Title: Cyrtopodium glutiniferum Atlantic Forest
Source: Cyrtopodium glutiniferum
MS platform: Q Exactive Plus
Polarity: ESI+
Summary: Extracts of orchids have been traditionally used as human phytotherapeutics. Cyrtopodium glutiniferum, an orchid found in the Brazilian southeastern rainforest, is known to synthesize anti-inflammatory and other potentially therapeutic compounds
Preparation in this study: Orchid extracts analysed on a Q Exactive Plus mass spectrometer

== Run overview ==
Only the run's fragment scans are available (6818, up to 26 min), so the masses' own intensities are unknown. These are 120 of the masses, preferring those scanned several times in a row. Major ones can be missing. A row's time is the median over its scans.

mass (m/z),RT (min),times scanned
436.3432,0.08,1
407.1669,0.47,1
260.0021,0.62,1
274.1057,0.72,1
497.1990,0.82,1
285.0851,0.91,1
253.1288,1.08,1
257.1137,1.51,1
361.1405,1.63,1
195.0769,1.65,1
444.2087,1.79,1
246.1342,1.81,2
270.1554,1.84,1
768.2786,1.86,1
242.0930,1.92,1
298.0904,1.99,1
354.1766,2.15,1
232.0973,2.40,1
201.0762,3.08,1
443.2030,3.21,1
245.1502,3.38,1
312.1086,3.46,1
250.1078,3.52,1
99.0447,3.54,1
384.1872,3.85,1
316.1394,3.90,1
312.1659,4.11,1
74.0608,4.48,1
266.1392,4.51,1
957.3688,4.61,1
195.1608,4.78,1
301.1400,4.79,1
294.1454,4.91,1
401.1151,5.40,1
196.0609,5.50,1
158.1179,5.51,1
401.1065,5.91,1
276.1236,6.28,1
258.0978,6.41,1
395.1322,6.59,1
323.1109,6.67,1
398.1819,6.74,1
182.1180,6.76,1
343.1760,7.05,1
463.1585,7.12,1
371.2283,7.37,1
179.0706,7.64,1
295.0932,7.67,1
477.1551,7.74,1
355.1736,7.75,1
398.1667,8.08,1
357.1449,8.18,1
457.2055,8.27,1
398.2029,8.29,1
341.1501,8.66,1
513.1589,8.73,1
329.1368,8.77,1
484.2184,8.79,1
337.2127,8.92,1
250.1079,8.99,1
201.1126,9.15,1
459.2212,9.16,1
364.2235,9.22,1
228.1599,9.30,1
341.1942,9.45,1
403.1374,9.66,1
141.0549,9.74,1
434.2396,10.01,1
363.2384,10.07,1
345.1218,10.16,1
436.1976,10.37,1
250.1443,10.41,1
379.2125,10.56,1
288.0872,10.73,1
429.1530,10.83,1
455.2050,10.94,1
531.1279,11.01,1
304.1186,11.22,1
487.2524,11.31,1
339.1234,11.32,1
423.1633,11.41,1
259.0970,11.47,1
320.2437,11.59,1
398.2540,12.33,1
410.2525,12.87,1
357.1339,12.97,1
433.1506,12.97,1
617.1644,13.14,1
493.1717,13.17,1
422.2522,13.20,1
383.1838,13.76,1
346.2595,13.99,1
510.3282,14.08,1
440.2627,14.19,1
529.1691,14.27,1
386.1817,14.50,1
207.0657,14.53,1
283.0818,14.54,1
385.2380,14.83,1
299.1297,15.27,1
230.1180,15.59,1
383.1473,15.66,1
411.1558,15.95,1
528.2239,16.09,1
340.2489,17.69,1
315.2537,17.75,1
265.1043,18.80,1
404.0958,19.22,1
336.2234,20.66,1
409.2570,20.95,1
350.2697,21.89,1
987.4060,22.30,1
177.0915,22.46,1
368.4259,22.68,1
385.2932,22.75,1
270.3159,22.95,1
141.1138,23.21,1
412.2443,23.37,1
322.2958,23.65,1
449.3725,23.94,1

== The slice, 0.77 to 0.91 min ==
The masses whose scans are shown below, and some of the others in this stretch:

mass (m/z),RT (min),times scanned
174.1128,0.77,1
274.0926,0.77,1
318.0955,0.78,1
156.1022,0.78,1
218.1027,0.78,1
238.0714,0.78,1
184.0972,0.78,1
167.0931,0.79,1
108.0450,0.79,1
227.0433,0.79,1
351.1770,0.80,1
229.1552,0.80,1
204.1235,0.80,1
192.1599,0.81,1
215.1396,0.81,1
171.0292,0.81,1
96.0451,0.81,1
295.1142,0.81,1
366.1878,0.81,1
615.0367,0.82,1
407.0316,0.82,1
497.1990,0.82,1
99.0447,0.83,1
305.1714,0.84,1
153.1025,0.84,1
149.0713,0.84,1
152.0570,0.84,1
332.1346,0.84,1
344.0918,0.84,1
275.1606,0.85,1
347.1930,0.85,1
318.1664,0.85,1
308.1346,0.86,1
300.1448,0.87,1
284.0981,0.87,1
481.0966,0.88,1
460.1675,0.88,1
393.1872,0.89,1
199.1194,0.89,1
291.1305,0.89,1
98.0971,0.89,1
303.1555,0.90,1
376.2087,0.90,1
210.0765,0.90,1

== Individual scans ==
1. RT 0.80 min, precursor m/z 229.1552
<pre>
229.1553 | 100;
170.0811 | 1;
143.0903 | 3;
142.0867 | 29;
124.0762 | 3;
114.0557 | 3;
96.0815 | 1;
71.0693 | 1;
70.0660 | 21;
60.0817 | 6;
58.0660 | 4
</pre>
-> [M]+ of C11H21N2O3, probably Tmap, CC(C(=O)N1CCCC1C(=O)[O-])[N+](C)(C)C. Confidence 0.71. Class: Carboxylic acids and derivatives.
Chance of each structure for C11H20N2O3 [M]+:
Tmap, CC(C(=O)N1CCCC1C(=O)[O-])[N+](C)(C)C, p=0.71
none of these, p=0.29

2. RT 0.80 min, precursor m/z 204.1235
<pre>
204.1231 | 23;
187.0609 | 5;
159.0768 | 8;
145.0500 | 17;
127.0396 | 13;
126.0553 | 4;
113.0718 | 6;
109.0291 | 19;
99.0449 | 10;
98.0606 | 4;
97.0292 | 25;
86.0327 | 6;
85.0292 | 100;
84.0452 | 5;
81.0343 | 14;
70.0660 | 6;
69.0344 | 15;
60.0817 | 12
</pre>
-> The ion is best explained as C9H18NO4+.

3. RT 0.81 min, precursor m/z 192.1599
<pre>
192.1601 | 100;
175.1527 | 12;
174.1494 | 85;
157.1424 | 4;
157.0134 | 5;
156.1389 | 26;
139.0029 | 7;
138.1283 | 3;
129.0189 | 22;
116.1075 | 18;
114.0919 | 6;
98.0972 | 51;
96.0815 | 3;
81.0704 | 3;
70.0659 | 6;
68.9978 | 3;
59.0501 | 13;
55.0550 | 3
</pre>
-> Neutral losses: H2O (water) to 174.1494. Level 3: C9H21NO3 | [M+H]+ | Triisopropanolamine or isomer | C(C)(O)CN(CC(C)O)CC(C)O

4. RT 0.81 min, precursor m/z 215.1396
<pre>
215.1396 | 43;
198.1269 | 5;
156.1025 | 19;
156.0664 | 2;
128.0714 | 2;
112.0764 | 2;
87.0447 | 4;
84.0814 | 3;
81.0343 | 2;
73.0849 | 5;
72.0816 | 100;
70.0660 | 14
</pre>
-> Fragments: 156.1025 C8H14NO2+, 72.0816 C4H10N+. C10H19N2O3+; most likely C10H18N2O3 as [M+H]+. No structure assigned. Confidence 0.95. Class: Carboxylic acids and derivatives.

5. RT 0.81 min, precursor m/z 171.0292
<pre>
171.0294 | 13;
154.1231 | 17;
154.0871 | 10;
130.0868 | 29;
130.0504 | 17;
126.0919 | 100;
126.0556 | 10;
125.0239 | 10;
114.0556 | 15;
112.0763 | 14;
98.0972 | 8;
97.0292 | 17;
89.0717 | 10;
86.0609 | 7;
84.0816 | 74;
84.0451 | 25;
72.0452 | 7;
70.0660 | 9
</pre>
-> Neutral losses: C2H2O3 to 97.0292. By mass alone: 125.0239 C6H5O3+, 97.0292 C5H5O2+.

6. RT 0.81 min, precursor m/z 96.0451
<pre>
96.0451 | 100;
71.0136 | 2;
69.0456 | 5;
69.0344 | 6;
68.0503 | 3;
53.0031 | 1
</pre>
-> Neutral losses: HCN to 69.0344, CO to 68.0503.

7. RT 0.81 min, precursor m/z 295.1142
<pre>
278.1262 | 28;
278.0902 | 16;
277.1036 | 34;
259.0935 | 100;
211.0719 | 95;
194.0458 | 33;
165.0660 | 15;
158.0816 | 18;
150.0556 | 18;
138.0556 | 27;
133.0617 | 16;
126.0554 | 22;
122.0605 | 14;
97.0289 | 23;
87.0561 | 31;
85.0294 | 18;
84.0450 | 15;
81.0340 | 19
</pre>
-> C10H19N2O8+; most likely C10H18N2O8 as [M+H]+. No structure assigned. Confidence 0.99.
Chance of each structure for C10H18N2O8 [M+H]+:
Fructose-asparagine, NC(=O)CC(NCC(=O)C(O)C(O)C(O)CO)C(=O)O, p=0.11
NC(=O)CC(N)C(=O)OC(C=O)C(O)C(O)C(O)CO, p=0.08
none of these, p=0.81

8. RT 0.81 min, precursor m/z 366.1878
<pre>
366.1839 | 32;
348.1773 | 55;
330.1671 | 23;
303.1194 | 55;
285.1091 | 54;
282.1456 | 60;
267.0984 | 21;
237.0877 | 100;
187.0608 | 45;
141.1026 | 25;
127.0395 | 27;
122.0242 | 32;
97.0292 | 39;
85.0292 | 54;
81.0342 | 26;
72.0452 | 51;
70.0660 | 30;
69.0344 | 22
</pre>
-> Fragments: 303.1194 C12H19N2O7+, 282.1456 C13H20N3O4+, 237.0877 C11H13N2O4+. Best ion formula, uncertain: C14H28N3O8+. Confidence 0.61.

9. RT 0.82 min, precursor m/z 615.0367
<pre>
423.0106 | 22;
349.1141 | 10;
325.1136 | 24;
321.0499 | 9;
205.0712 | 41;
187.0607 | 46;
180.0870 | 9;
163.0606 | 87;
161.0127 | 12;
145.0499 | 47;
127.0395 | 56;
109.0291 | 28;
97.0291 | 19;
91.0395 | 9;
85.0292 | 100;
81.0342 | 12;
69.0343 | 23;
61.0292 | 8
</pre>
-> By mass alone: 127.0395 C6H7O3+, 109.0291 C6H5O2+, 97.0291 C5H5O2+, 85.0292 C4H5O2+, 69.0343 C4H5O+.

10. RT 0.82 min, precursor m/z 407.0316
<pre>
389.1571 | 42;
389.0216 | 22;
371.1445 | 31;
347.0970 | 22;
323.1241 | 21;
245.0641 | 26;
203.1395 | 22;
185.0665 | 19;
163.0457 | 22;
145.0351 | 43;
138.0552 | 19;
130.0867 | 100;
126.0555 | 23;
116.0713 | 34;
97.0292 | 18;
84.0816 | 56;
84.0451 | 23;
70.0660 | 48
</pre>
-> Neutral losses: H2O to 389.0216. By mass alone: 130.0867 C6H12NO2+, 126.0555 C6H8NO2+, 116.0713 C5H10NO2+, 84.0816 C5H10N+, 84.0451 C4H6NO+. Commonly read as 84.0816 (lysine or pipecolate immonium), 84.0451 (glutamate or glutamine fragment), though other structures fit.

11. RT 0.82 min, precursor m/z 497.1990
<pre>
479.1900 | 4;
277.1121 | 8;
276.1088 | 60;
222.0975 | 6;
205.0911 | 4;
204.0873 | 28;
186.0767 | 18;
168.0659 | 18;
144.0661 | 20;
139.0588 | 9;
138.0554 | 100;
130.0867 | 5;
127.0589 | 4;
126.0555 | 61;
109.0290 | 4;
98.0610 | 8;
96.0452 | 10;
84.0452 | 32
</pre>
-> [M+H]+ of (NAG)(NAM)-None (C19H32N2O13); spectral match. CC(=O)NC1C(OC2C(CO)OC(O)C(NC(C)=O)C2OC(C)C(=O)O)OC(CO)C(O)C1O. Class: Organooxygen compounds.

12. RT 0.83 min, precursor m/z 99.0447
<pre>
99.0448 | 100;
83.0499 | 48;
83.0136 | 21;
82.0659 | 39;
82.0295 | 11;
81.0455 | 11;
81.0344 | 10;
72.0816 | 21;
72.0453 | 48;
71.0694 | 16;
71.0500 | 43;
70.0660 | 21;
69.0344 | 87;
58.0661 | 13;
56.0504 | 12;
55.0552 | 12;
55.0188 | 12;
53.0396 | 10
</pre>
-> Neutral losses: CO to 71.0500, CH2O to 69.0344, CO2 to 55.0552, CH2O2 to 53.0396. By mass alone: 83.0499 C5H7O+, 83.0136 C4H3O2+.

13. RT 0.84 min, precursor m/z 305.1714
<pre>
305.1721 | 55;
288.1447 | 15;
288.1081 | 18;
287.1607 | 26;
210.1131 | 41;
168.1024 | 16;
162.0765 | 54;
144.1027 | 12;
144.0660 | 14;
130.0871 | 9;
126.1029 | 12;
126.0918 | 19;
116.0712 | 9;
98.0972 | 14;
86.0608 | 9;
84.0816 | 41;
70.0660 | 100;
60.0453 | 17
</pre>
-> Best ion formula, uncertain: C13H25N2O6+. Confidence 0.79.

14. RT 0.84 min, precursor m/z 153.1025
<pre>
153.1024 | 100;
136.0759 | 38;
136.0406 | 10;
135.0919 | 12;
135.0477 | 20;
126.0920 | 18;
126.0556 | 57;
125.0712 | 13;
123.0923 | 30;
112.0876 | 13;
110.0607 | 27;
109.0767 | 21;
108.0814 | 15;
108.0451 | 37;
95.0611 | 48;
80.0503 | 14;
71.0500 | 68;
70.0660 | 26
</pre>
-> Assigned product ions: 95.0611 C5H7N2+, 71.0500 C4H7O+. Best ion formula, uncertain: C8H13N2O+. Confidence 0.79.

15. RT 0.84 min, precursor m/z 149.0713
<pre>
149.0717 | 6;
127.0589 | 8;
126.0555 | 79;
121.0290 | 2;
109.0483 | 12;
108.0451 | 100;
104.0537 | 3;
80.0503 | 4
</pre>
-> The ion is C8H9N2O+. Confidence 0.96.

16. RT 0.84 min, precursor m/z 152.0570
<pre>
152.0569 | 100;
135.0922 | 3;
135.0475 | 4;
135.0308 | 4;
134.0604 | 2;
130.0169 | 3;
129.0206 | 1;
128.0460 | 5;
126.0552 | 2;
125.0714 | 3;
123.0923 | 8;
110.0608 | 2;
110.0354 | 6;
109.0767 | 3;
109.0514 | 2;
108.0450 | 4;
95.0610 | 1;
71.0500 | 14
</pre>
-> The ion is C5H6N5O+.

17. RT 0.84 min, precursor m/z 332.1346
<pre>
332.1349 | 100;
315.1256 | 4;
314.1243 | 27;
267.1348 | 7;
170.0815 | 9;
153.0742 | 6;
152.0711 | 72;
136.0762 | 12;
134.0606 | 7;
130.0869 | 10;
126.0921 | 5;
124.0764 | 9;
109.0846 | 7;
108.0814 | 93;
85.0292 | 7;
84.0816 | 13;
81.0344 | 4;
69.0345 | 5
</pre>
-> Tentatively Pyridoxine + O-Hex, Cc1ncc(COC2OC(CO)C(O)C(O)C2O)c(CO)c1O or a related isomer (C14H21NO8, [M+H]+). Confidence 0.67. Class: Pyridines and derivatives.
Chance of each structure for C14H21NO8 [M+H]+:
Pyridoxine + O-Hex, Cc1ncc(COC2OC(CO)C(O)C(O)C2O)c(CO)c1O, p=0.24
Cc1ncc(COCC2OC(O)C(O)C(O)C2O)c(CO)c1O, p=0.06
Cc1ncc(COC2(CO)OC(CO)C(O)C2O)c(CO)c1O, p=0.04
none of these, p=0.66

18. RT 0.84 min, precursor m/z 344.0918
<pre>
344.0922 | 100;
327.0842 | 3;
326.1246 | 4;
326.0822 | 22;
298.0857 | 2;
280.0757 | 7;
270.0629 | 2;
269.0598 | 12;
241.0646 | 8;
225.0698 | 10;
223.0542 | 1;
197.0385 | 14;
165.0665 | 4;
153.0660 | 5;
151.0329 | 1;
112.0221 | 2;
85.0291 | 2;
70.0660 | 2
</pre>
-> C13H18N3O6S+; most likely C13H17N3O6S as [M+H]+. No structure assigned. Confidence 0.71.

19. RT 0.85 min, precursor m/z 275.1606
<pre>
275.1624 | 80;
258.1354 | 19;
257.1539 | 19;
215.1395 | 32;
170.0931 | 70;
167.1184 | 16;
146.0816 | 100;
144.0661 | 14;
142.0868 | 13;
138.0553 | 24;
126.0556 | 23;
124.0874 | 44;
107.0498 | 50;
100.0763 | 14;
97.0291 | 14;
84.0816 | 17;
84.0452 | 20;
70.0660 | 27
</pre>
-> Neutral losses: NH3 to 258.1354, C2H4O2 to 215.1395. By mass alone: 146.0816 C6H12NO3+, 126.0556 C6H8NO2+, 124.0874 C6H10N3+, 107.0498 C7H7O+, 84.0452 C4H6NO+. Commonly read as 84.0452 (glutamate or glutamine fragment), though other structures fit.

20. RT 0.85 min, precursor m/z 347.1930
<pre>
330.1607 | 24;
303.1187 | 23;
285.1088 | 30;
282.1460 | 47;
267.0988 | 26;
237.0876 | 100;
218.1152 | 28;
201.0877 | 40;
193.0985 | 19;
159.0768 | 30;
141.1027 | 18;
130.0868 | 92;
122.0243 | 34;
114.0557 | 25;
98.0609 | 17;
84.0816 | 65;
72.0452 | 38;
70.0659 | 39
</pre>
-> By mass alone: 159.0768 C6H11N2O3+, 130.0868 C6H12NO2+, 84.0816 C5H10N+, 72.0452 C3H6NO+, 70.0659 C4H8N+. Commonly read as 84.0816 (lysine or pipecolate immonium), 70.0659 (proline immonium), though other structures fit.

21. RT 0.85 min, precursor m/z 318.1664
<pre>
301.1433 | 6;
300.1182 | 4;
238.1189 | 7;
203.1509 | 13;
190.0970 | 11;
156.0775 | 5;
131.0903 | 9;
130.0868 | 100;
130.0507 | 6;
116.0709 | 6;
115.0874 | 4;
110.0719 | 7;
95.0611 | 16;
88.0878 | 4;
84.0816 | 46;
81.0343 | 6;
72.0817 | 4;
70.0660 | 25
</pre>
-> Best ion formula, uncertain: C13H24N3O6+. Confidence 0.65.

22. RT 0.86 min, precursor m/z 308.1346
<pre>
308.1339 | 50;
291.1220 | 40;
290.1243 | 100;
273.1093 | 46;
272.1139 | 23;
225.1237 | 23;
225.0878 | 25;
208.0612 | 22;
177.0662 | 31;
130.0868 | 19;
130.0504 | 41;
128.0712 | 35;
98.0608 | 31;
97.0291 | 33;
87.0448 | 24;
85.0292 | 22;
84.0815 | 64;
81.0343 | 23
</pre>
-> Best ion formula, uncertain: C12H22NO8+. Confidence 0.82.

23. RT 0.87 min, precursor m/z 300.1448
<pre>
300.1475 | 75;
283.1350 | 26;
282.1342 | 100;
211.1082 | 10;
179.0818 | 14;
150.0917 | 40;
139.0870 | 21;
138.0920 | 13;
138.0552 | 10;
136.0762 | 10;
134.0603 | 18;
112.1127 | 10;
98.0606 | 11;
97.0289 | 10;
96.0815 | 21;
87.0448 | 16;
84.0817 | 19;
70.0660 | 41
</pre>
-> C14H22NO6+; most likely C14H21NO6 as [M+H]+. No structure assigned. Confidence 0.88.

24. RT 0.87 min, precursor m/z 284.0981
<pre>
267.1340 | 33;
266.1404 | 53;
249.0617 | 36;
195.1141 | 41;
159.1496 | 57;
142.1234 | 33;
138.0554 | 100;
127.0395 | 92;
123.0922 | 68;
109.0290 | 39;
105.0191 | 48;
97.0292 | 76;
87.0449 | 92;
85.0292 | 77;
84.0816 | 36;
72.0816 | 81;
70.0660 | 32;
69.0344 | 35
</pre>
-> The ion is C9H18NO9+. Confidence 0.98.

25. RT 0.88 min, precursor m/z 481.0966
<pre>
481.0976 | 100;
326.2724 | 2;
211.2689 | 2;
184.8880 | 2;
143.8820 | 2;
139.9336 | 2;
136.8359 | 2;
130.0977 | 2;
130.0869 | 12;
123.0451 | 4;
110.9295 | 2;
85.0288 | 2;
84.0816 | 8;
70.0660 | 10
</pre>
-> By mass alone: 130.0977 C5H12N3O+, 130.0869 C6H12NO2+, 123.0451 C7H7O2+, 84.0816 C5H10N+, 70.0660 C4H8N+. Commonly read as 84.0816 (lysine or pipecolate immonium), 70.0660 (proline immonium), though other structures fit.

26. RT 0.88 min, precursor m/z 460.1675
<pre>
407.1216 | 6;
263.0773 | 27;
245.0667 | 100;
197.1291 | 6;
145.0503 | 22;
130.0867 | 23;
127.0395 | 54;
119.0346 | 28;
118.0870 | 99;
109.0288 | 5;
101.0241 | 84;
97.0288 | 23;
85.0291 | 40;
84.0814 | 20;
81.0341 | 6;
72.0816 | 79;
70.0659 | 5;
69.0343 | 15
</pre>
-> Fragment formulas: 245.0667 C10H13O7+, 127.0395 C6H7O3+, 101.0241 C4H5O3+. The ion is C16H30NO14+. Confidence 1.00.

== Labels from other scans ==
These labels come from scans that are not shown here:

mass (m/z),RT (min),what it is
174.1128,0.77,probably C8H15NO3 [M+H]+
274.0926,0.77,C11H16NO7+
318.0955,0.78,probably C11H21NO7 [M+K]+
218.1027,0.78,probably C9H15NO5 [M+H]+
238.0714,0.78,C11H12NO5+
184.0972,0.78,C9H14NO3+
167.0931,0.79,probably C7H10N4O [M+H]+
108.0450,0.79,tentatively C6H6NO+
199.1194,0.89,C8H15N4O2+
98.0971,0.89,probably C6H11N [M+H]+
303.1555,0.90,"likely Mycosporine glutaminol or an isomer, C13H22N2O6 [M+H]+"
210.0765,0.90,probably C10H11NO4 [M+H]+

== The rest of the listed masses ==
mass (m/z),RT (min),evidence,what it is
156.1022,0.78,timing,probably [M+H-H2O]+ of the molecule that gives 174.1128 (C8H15NO3)
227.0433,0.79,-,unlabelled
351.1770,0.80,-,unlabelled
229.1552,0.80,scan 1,"likely Tmap, C11H21N2O3 [M]+"
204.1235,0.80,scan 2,C9H18NO4+
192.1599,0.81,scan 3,"tentatively Triisopropanolamine or an isomer, C9H21NO3 [M+H]+, usually a lab contaminant"
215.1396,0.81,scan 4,probably C10H18N2O3 [M+H]+
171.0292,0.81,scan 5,unlabelled
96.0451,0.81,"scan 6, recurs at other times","unlabelled (perhaps background, or a peak's tail)"
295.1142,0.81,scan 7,probably C10H18N2O8 [M+H]+
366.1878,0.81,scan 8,tentatively C14H28N3O8+
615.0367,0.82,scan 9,unlabelled
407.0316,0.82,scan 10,unlabelled
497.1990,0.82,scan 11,"putatively (NAG)(NAM)-None, C19H32N2O13 [M+H]+"
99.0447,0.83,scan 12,unlabelled
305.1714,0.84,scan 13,tentatively C13H25N2O6+
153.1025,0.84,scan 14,tentatively C8H13N2O+
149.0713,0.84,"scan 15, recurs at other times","C8H9N2O+ (perhaps background, or a peak's tail)"
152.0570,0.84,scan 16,probably C5H6N5O+
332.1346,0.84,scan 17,"tentatively Pyridoxine + O-Hex or an isomer, C14H21NO8 [M+H]+"
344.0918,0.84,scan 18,probably C13H17N3O6S [M+H]+
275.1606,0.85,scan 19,unlabelled
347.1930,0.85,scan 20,unlabelled
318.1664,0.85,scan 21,tentatively C13H24N3O6+
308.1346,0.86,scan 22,tentatively C12H22NO8+
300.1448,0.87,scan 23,probably C14H21NO6 [M+H]+
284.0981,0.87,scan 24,C9H18NO9+
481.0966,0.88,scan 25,unlabelled
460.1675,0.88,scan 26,C16H30NO14+
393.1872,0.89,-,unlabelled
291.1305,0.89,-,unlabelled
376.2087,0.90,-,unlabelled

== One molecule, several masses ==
- At 0.77 min, 2 masses probably come from one molecule, C8H15NO3: 174.1128 [M+H]+ and 156.1022 [M+H-H2O]+.